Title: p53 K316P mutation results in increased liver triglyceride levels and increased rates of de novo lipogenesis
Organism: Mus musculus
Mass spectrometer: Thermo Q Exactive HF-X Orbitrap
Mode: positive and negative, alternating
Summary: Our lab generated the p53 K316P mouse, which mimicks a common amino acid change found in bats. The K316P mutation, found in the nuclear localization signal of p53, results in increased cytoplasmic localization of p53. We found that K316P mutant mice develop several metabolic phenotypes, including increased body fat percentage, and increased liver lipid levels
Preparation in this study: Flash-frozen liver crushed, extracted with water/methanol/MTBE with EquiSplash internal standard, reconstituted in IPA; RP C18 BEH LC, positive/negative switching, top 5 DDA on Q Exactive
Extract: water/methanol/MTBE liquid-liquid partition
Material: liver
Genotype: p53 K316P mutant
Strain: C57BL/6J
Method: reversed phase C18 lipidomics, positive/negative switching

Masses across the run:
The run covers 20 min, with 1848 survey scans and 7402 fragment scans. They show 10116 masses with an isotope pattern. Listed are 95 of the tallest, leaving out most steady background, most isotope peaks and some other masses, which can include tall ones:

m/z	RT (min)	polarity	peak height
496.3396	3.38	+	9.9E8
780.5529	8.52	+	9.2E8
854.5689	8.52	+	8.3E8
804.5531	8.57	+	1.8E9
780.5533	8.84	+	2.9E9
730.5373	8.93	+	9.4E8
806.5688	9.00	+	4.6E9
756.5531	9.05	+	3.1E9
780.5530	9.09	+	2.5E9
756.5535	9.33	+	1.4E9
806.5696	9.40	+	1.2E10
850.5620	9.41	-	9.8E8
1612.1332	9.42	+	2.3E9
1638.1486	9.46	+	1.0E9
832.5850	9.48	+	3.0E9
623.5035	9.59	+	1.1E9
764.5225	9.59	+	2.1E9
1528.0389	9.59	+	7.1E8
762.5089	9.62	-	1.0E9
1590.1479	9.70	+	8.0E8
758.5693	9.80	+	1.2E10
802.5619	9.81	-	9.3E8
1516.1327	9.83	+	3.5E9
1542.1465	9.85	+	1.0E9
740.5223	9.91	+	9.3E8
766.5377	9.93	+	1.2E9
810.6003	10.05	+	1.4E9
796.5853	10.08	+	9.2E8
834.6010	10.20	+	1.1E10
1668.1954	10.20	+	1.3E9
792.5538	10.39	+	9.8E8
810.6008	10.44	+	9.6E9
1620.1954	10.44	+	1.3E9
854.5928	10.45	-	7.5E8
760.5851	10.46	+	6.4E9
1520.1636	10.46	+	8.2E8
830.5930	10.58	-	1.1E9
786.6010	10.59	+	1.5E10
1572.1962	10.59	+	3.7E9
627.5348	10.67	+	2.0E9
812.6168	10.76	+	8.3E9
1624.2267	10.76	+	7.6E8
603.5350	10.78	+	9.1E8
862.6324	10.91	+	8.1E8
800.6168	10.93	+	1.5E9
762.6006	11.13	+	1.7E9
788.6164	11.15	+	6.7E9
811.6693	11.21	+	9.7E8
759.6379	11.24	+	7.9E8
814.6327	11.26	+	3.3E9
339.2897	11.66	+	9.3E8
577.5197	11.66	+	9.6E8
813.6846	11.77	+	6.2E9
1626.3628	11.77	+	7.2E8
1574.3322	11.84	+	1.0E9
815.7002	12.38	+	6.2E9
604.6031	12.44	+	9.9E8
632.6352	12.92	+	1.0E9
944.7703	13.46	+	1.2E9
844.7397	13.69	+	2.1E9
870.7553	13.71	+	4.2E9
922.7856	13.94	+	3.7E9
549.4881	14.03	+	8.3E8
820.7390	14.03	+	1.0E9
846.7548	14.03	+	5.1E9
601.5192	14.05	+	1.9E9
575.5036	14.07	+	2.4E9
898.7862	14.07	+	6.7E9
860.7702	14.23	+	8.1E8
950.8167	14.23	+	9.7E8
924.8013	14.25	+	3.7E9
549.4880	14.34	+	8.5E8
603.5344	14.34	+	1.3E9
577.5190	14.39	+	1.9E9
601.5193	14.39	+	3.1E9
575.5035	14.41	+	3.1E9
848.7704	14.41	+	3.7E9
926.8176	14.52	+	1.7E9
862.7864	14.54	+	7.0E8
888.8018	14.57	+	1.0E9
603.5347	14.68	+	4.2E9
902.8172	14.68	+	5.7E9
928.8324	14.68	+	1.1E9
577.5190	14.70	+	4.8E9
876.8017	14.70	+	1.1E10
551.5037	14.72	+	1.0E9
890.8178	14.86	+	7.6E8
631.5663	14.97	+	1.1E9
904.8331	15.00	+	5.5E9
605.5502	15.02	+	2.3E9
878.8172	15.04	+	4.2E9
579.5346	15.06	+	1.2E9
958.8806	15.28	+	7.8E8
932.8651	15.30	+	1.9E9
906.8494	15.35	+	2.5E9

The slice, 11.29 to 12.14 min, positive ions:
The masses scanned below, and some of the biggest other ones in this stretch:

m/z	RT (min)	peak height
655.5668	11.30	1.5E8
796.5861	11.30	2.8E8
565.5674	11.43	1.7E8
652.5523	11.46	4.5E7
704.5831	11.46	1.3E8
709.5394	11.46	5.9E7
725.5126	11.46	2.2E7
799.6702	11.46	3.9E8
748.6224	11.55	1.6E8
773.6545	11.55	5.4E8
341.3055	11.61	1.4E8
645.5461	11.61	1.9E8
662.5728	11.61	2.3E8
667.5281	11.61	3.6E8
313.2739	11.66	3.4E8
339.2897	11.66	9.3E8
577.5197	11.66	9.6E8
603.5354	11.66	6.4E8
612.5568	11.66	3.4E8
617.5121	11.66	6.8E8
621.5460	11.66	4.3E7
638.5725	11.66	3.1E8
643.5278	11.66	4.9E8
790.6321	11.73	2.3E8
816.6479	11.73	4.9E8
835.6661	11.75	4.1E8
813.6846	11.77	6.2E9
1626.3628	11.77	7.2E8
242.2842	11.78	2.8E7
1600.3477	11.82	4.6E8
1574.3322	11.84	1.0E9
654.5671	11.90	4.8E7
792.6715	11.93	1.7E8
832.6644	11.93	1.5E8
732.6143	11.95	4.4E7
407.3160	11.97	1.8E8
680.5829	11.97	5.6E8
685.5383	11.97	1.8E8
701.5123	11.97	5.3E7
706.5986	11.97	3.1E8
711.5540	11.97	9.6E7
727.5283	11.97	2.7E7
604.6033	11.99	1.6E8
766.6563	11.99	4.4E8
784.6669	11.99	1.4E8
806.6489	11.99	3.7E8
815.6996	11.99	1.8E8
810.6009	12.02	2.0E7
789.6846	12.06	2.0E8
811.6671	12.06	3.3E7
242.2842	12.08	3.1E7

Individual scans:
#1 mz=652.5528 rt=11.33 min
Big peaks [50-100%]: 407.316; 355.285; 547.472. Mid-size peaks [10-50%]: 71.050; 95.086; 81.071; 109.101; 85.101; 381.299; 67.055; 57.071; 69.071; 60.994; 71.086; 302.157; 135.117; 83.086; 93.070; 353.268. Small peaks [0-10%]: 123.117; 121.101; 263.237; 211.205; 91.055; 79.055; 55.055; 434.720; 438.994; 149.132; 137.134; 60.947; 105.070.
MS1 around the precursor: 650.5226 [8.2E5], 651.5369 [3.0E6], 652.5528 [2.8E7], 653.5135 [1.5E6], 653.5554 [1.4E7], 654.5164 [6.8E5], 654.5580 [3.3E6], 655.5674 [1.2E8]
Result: Best ion formula, uncertain: C39H74NO6+.
Peaks:
  55.055 C4H7+
  57.071 C4H9+
  67.055 C5H7+
  69.071 C5H9+
  71.050 C4H7O+
  71.086 C5H11+
  79.055 C6H7+
  81.071 C6H9+
  83.086 C6H11+
  85.101 C6H13+
  91.055 C7H7+
  93.070 C7H9+
  95.086 C7H11+
  105.070 C8H9+
  109.101 C8H13+
  121.101 C9H13+
  123.117 C9H15+
  135.117 C10H15+
  137.134 C10H17+
  149.132 C11H17+
  263.237 C18H31O+
  355.285 C21H39O4+
  407.316 C25H43O4+
  547.472 C35H63O4+

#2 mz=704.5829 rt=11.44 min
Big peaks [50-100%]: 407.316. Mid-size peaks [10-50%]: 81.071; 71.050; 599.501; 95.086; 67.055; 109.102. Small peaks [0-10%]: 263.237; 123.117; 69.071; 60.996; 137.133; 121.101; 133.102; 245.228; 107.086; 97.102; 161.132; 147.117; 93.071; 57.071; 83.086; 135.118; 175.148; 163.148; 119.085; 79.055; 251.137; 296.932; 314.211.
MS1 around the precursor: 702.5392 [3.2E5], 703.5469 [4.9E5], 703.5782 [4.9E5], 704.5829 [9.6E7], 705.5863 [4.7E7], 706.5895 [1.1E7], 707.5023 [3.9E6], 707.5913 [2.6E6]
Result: Best ion formula, uncertain: C43H78NO6+.
Peaks:
  57.071 C4H9+
  67.055 C5H7+
  69.071 C5H9+
  71.050 C4H7O+
  81.071 C6H9+
  83.086 C6H11+
  93.071 C7H9+
  95.086 C7H11+
  97.102 C7H13+
  107.086 C8H11+
  109.102 C8H13+
  121.101 C9H13+
  123.117 C9H15+
  133.102 C10H13+
  137.133 C10H17+
  147.117 C11H15+
  163.148 C12H19+
  175.148 C13H19+
  245.228 C18H29+
  263.237 C18H31O+
  407.316 C25H43O4+

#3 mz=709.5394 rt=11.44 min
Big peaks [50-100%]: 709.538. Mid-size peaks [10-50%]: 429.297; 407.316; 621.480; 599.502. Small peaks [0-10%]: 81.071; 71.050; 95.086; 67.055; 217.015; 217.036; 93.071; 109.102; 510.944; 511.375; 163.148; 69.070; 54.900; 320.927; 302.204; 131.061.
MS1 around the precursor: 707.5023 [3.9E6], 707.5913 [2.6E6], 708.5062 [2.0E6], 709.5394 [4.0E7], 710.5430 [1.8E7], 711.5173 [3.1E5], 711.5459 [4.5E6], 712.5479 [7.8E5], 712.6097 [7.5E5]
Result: Appears at about the same time as scan 2, and together they fit one molecule, C43H74O6, as [M+NH4]+ there and [M+Na]+ here. The ion is then C43H74NaO6+.
Peaks:
  67.055 C5H7+
  69.070 C5H9+
  71.050 C4H7O+
  81.071 C6H9+
  93.071 C7H9+
  95.086 C7H11+
  109.102 C8H13+
  599.502 C37H68NaO4+
  709.538 C43H74NaO6+ precursor

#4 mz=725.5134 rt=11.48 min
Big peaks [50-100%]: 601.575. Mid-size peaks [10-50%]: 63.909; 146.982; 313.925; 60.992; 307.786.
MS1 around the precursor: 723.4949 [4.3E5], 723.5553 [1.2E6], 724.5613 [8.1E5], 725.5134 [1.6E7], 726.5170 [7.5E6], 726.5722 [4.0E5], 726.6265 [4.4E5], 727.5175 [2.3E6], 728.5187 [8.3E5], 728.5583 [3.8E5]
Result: Comes out with scan 2, and the two masses fit one molecule, C43H74O6, as [M+NH4]+ there and [M+K]+ here. So this ion is probably C43H74KO6+.

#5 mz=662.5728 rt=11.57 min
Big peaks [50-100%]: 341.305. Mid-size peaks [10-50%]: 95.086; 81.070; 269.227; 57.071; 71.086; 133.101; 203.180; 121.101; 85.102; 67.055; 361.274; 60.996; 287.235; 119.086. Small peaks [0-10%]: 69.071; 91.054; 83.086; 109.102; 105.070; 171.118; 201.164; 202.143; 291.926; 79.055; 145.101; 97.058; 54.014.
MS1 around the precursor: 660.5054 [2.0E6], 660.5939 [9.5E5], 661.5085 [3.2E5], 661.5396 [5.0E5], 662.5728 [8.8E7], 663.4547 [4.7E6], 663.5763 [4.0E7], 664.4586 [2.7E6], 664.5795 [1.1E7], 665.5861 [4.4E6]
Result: Best ion formula, uncertain: C41H76NO5+.
Peaks:
  57.071 C4H9+
  67.055 C5H7+
  69.071 C5H9+
  71.086 C5H11+
  79.055 C6H7+
  81.070 C6H9+
  83.086 C6H11+
  85.102 C6H13+
  91.054 C7H7+
  95.086 C7H11+
  105.070 C8H9+
  109.102 C8H13+
  119.086 C9H11+
  121.101 C9H13+
  133.101 C10H13+
  145.101 C11H13+
  171.118 C13H15+
  201.164 C15H21+
  203.180 C15H23+
  269.227 C20H29+
  361.274 C23H37O3+

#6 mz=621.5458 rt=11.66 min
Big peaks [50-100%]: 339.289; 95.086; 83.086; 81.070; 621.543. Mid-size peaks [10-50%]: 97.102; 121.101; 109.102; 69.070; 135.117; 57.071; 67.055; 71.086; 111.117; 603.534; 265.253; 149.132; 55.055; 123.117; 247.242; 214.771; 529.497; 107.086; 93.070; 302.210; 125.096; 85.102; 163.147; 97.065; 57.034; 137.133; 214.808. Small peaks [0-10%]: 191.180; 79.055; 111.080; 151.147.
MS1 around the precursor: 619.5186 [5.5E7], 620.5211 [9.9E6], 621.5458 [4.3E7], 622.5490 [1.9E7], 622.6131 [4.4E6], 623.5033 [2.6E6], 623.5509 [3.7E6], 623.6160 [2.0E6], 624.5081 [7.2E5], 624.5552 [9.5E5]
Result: Lipid DG 18:1_18:1 (C39H72O5, [M+H]+), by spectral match. Belongs to diacylglycerol.
Peaks:
  55.055 C4H7+
  57.034 C3H5O+
  57.071 C4H9+
  67.055 C5H7+
  69.070 C5H9+
  71.086 C5H11+
  79.055 C6H7+
  81.070 C6H9+
  83.086 C6H11+
  85.102 C6H13+
  93.070 C7H9+
  95.086 C7H11+
  97.065 C6H9O+
  97.102 C7H13+
  107.086 C8H11+
  109.102 C8H13+
  111.080 C7H11O+
  111.117 C8H15+
  121.101 C9H13+
  123.117 C9H15+
  125.096 C8H13O+
  135.117 C10H15+
  137.133 C10H17+
  149.132 C11H17+
  191.180 C14H23+
  247.242 C18H31+
  265.253 C18H33O+
  339.289 C21H39O3+
  621.543 C39H73O5+ precursor

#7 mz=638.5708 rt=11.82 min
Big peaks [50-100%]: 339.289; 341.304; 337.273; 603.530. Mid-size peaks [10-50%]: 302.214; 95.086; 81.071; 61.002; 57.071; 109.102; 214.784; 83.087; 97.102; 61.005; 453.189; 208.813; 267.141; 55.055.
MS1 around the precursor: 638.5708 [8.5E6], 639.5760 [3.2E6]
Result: Comes out with scan 6, and the two masses fit one molecule, C39H72O5, as [M+H]+ there and [M+NH4]+ here. That would make the ion C39H76NO5+.

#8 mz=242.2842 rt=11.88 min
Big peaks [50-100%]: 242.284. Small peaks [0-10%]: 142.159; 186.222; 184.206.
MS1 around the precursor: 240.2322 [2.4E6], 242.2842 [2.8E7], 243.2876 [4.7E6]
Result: Likely Tetrabutylammonium, CCCC[N+](CCCC)(CCCC)CCCC or a close isomer (C16H36N, [M]+). Likely class: Organonitrogen compounds.
Ranked candidates for C16H36N [M]+:
  Tetrabutylammonium, CCCC[N+](CCCC)(CCCC)CCCC, p=0.48
  other, p=0.52
Peaks:
  142.159 C9H20N+
  184.206 C12H26N+
  186.222 C12H28N+
  242.284 C16H36N+ precursor

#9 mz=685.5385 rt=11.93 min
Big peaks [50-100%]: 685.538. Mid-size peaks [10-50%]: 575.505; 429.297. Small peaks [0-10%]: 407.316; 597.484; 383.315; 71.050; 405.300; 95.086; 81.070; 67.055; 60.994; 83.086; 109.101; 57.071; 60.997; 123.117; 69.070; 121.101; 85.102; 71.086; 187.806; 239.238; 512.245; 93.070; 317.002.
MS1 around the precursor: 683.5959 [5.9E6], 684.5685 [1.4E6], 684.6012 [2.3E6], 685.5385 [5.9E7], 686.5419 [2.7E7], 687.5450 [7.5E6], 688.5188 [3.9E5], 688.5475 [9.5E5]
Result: Best ion formula, uncertain: C41H74NaO6+.
Peaks:
  57.071 C4H9+
  67.055 C5H7+
  69.070 C5H9+
  71.050 C4H7O+
  71.086 C5H11+
  81.070 C6H9+
  83.086 C6H11+
  85.102 C6H13+
  93.070 C7H9+
  95.086 C7H11+
  109.101 C8H13+
  121.101 C9H13+
  123.117 C9H15+
  239.238 C16H31O+
  383.315 C21H44NaO4+
  405.300 C23H42NaO4+
  685.538 C41H74NaO6+ precursor

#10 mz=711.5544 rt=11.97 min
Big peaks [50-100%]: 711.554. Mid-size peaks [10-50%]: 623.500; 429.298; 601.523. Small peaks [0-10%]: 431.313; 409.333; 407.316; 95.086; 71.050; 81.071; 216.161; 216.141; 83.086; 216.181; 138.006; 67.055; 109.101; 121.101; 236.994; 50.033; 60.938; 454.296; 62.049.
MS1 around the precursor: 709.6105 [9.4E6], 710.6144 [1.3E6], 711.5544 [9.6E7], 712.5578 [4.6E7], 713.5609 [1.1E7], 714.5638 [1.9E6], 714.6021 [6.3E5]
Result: Composition C43H76NaO6+; not identified further. Likely class: Glycerolipids.
Peaks:
  67.055 C5H7+
  71.050 C4H7O+
  81.071 C6H9+
  83.086 C6H11+
  95.086 C7H11+
  109.101 C8H13+
  121.101 C9H13+
  409.333 C25H45O4+
  429.298 C25H42NaO4+
  431.313 C25H44NaO4+
  601.523 C39H69O4+
  711.554 C43H76NaO6+ precursor

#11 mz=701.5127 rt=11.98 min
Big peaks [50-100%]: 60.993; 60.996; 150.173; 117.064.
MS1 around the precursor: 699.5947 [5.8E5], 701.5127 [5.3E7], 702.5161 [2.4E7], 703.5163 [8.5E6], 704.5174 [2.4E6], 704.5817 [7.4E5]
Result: Comes out with scan 9, and the two masses fit one molecule, C41H74O6, as [M+Na]+ there and [M+K]+ here. So this ion is probably C41H74KO6+.

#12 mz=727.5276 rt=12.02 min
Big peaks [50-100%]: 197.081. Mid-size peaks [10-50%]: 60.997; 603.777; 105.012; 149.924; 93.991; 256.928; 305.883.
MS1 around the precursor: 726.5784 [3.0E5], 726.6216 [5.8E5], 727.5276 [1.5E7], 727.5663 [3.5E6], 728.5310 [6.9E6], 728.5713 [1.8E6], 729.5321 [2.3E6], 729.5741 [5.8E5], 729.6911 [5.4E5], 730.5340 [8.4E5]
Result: Appears at about the same time as scan 10, and together they fit one molecule, C43H76O6, as [M+Na]+ there and [M+K]+ here. So this ion is probably C43H76KO6+.
Peaks:
  197.081 C10H13O4+

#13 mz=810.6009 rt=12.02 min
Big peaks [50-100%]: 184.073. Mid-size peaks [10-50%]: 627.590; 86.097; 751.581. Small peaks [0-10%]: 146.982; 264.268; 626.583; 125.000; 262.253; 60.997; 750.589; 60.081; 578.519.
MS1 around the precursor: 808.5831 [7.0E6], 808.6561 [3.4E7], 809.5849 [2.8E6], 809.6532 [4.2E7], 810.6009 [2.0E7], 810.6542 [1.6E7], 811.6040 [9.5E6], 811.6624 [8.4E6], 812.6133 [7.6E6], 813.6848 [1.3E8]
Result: Ion C46H85NO8P+, likely [M+H]+ of C46H84NO8P; structure open. Likely class: Glycerophospholipids.
Peaks:
  86.097 C5H12N+
  184.073 C5H15NO4P+

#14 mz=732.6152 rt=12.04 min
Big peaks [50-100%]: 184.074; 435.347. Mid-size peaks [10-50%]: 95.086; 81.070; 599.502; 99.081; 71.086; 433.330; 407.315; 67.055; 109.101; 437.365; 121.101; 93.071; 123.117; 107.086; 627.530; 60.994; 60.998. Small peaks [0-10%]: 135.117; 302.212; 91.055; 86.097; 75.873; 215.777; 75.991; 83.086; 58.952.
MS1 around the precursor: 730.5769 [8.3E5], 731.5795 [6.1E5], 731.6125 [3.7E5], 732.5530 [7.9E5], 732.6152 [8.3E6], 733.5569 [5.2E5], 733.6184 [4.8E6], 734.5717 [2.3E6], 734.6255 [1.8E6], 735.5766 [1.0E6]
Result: [M+NH4]+ of TG 42:4, C45H78O6 (rule-based lipid annotation).
Peaks:
  67.055 C5H7+
  71.086 C5H11+
  81.070 C6H9+
  83.086 C6H11+
  91.055 C7H7+
  93.071 C7H9+
  95.086 C7H11+
  99.081 C6H11O+
  107.086 C8H11+
  109.101 C8H13+
  121.101 C9H13+
  123.117 C9H15+
  135.117 C10H15+
  302.212 C19H28NO2+
  435.347 C27H47O4+
  437.365 C27H49O4+

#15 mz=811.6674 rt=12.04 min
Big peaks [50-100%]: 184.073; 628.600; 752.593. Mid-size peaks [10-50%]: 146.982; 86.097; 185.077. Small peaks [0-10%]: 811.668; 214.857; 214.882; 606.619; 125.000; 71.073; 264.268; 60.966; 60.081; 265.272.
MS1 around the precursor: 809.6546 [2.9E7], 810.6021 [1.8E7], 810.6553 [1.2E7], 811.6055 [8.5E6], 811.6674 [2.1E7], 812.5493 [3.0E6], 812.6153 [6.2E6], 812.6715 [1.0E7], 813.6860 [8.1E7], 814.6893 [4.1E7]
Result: Best ion formula, uncertain: C45H93N2NaO6P+.
Peaks:
  86.097 C5H12N+
  146.982 C2H5NaO4P+
  606.619 C40H80NO2+
  752.593 C42H84NNaO6P+
  811.668 C45H93N2NaO6P+ precursor

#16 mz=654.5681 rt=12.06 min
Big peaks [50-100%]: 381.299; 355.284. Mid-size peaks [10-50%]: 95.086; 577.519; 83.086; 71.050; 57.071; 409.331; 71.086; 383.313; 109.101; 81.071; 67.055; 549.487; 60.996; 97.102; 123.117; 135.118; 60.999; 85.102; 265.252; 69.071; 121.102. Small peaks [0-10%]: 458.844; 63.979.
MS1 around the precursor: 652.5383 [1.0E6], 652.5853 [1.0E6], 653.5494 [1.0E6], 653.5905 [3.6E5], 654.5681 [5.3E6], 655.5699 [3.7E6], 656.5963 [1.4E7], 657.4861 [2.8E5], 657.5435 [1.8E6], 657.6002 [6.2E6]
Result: Composition C39H76NO6+; not identified further. Likely class: Glycerolipids.
Peaks:
  57.071 C4H9+
  67.055 C5H7+
  69.071 C5H9+
  71.050 C4H7O+
  71.086 C5H11+
  81.071 C6H9+
  83.086 C6H11+
  85.102 C6H13+
  95.086 C7H11+
  97.102 C7H13+
  109.101 C8H13+
  121.102 C9H13+
  123.117 C9H15+
  135.118 C10H15+
  355.284 C21H39O4+

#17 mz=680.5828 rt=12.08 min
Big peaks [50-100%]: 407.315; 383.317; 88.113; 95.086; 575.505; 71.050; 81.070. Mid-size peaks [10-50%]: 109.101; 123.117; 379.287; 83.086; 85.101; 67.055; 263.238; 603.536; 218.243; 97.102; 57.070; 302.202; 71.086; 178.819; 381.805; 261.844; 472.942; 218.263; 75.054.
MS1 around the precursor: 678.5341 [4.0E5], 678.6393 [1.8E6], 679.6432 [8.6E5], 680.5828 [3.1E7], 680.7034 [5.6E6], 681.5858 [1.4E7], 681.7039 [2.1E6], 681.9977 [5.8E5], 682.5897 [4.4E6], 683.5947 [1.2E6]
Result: Elutes with scan 9, and the two masses fit one molecule, C41H74O6, as [M+Na]+ there and [M+NH4]+ here. So this ion is probably C41H78NO6+.
Peaks:
  57.070 C4H9+
  67.055 C5H7+
  71.050 C4H7O+
  71.086 C5H11+
  81.070 C6H9+
  83.086 C6H11+
  85.101 C6H13+
  95.086 C7H11+
  97.102 C7H13+
  109.101 C8H13+
  123.117 C9H15+
  263.238 C18H31O+
  383.317 C23H43O4+
  575.505 C37H67O4+
  603.536 C39H71O4+

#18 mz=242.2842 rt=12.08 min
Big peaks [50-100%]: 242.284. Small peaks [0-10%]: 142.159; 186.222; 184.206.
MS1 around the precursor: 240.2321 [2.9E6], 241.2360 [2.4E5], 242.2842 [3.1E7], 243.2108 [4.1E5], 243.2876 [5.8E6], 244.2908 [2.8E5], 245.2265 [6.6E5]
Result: Likely Tetrabutylammonium, CCCC[N+](CCCC)(CCCC)CCCC or a close isomer (C16H36N, [M]+). Likely class: Organonitrogen compounds.
Ranked candidates for C16H36N [M]+:
  Tetrabutylammonium, CCCC[N+](CCCC)(CCCC)CCCC, p=0.48
  other, p=0.52
Peaks:
  142.159 C9H20N+
  184.206 C12H26N+
  186.222 C12H28N+
  242.284 C16H36N+ precursor

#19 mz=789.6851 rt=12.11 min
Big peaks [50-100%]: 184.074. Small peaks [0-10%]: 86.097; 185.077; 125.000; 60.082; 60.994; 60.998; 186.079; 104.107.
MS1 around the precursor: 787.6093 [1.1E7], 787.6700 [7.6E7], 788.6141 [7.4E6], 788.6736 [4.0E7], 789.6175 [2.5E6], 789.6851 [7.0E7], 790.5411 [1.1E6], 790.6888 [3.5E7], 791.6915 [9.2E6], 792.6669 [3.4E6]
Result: Fragments are those of a sphingomyelin. Mass fits SM 40:0;O2, C45H93N2O6P, as [M+H]+.
Peaks:
  86.097 C5H12N+
  184.074 C5H15NO4P+

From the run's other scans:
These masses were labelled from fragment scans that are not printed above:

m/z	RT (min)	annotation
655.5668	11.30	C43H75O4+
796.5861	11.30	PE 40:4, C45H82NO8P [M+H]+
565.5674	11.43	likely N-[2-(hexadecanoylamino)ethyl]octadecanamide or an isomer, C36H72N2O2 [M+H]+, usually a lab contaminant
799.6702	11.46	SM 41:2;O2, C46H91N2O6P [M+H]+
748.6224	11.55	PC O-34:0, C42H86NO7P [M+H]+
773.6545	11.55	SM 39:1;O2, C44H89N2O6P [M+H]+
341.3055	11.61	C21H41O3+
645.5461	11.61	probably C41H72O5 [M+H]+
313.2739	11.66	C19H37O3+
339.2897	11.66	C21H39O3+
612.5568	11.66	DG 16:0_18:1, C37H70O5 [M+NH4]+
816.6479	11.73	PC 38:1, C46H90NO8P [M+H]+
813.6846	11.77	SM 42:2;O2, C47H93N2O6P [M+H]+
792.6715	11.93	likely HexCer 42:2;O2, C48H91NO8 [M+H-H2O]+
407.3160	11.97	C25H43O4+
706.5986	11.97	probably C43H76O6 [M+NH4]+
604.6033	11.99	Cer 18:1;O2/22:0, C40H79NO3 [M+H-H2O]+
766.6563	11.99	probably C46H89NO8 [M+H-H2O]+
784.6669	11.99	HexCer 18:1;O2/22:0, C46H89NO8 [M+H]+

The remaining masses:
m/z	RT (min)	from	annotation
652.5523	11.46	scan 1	tentatively C39H74NO6+
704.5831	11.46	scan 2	tentatively C43H78NO6+, which with 709.5394 and 725.5126 fits [M+NH4]+ of C43H74O6
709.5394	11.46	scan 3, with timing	probably [M+Na]+ of the molecule that gives 704.5831 (tentatively C43H74O6)
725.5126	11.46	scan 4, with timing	probably [M+K]+ of the molecule that gives 704.5831 (tentatively C43H74O6)
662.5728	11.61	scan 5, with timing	probably [M+NH4]+ of the molecule that gives 645.5461 (C41H72O5)
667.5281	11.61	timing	probably [M+Na]+ of the molecule that gives 645.5461 (C41H72O5)
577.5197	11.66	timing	probably [M+H-H2O]+ of the molecule that gives 612.5568 (DG 16:0_18:1)
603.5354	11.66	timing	probably [M+H-H2O]+ of the molecule that gives 621.5460 (putatively DG 18:1_18:1)
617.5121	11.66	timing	probably [M+Na]+ of the molecule that gives 612.5568 (DG 16:0_18:1)
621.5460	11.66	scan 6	putatively DG 18:1_18:1, C39H72O5 [M+H]+
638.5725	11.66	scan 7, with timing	probably [M+NH4]+ of the molecule that gives 621.5460 (putatively DG 18:1_18:1)
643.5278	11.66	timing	probably [M+Na]+ of the molecule that gives 621.5460 (putatively DG 18:1_18:1)
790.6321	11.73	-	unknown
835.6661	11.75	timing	probably [M+Na]+ of the molecule that gives 813.6846 (SM 42:2;O2)
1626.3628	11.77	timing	probably [2M+H]+ of the molecule that gives 813.6846 (SM 42:2;O2)
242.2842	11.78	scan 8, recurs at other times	likely Tetrabutylammonium or an isomer, C16H36N [M]+, usually a lab contaminant (perhaps background, or a peak's tail)
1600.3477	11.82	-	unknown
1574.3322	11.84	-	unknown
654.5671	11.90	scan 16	C39H76NO6+
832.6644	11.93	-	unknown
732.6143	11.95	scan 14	TG 42:4, C45H78O6 [M+NH4]+
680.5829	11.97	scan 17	C41H78NO6+, which with 685.5383 and 701.5123 fits [M+NH4]+ of C41H74O6
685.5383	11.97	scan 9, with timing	probably [M+Na]+ of the molecule that gives 680.5829 (C41H74O6)
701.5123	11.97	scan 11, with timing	probably [M+K]+ of the molecule that gives 680.5829 (C41H74O6)
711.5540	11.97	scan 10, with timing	probably [M+Na]+ of the molecule that gives 706.5986 (C43H76O6)
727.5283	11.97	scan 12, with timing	probably [M+K]+ of the molecule that gives 706.5986 (C43H76O6)
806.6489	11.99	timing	probably [M+Na]+ of the molecule that gives 784.6669 (HexCer 18:1;O2/22:0)
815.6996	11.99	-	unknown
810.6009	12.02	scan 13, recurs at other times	probably C46H84NO8P [M+H]+ (perhaps background, or a peak's tail)
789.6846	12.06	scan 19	SM 40:0;O2, C45H93N2O6P [M+H]+
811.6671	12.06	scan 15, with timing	probably [M+Na]+ of the molecule that gives 789.6846 (SM 40:0;O2)
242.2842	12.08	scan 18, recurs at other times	likely Tetrabutylammonium or an isomer, C16H36N [M]+, usually a lab contaminant (perhaps background, or a peak's tail)

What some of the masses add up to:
- At 11.46 min, 3 masses probably come from one molecule, C43H74O6: 704.5831 [M+NH4]+, 709.5394 [M+Na]+ and 725.5126 [M+K]+.
- At 11.61 min, 3 masses probably come from one molecule, C41H72O5: 645.5461 [M+H]+, 667.5281 [M+Na]+ and 662.5728 [M+NH4]+.
- At 11.66 min, 4 masses probably come from one molecule, putatively DG 18:1_18:1 (C39H72O5): 621.5460 [M+H]+, 643.5278 [M+Na]+, 638.5725 [M+NH4]+ and 603.5354 [M+H-H2O]+.
- At 11.66 min, 3 masses probably come from one molecule, DG 16:0_18:1 (C37H70O5): 612.5568 [M+NH4]+, 617.5121 [M+Na]+ and 577.5197 [M+H-H2O]+.
- At 11.77 min, 3 masses probably come from one molecule, SM 42:2;O2 (C47H93N2O6P): 813.6846 [M+H]+, 835.6661 [M+Na]+ and 1626.3628 [2M+H]+.
- At 11.97 min, 3 masses probably come from one molecule, C43H76O6: 706.5986 [M+NH4]+, 711.5540 [M+Na]+ and 727.5283 [M+K]+.
- At 11.97 min, 3 masses probably come from one molecule, C41H74O6: 680.5829 [M+NH4]+, 685.5383 [M+Na]+ and 701.5123 [M+K]+.
- At 11.99 min, 2 masses probably come from one molecule, HexCer 18:1;O2/22:0 (C46H89NO8): 784.6669 [M+H]+ and 806.6489 [M+Na]+.
- At 12.06 min, 2 masses probably come from one molecule, SM 40:0;O2 (C45H93N2O6P): 789.6846 [M+H]+ and 811.6671 [M+Na]+.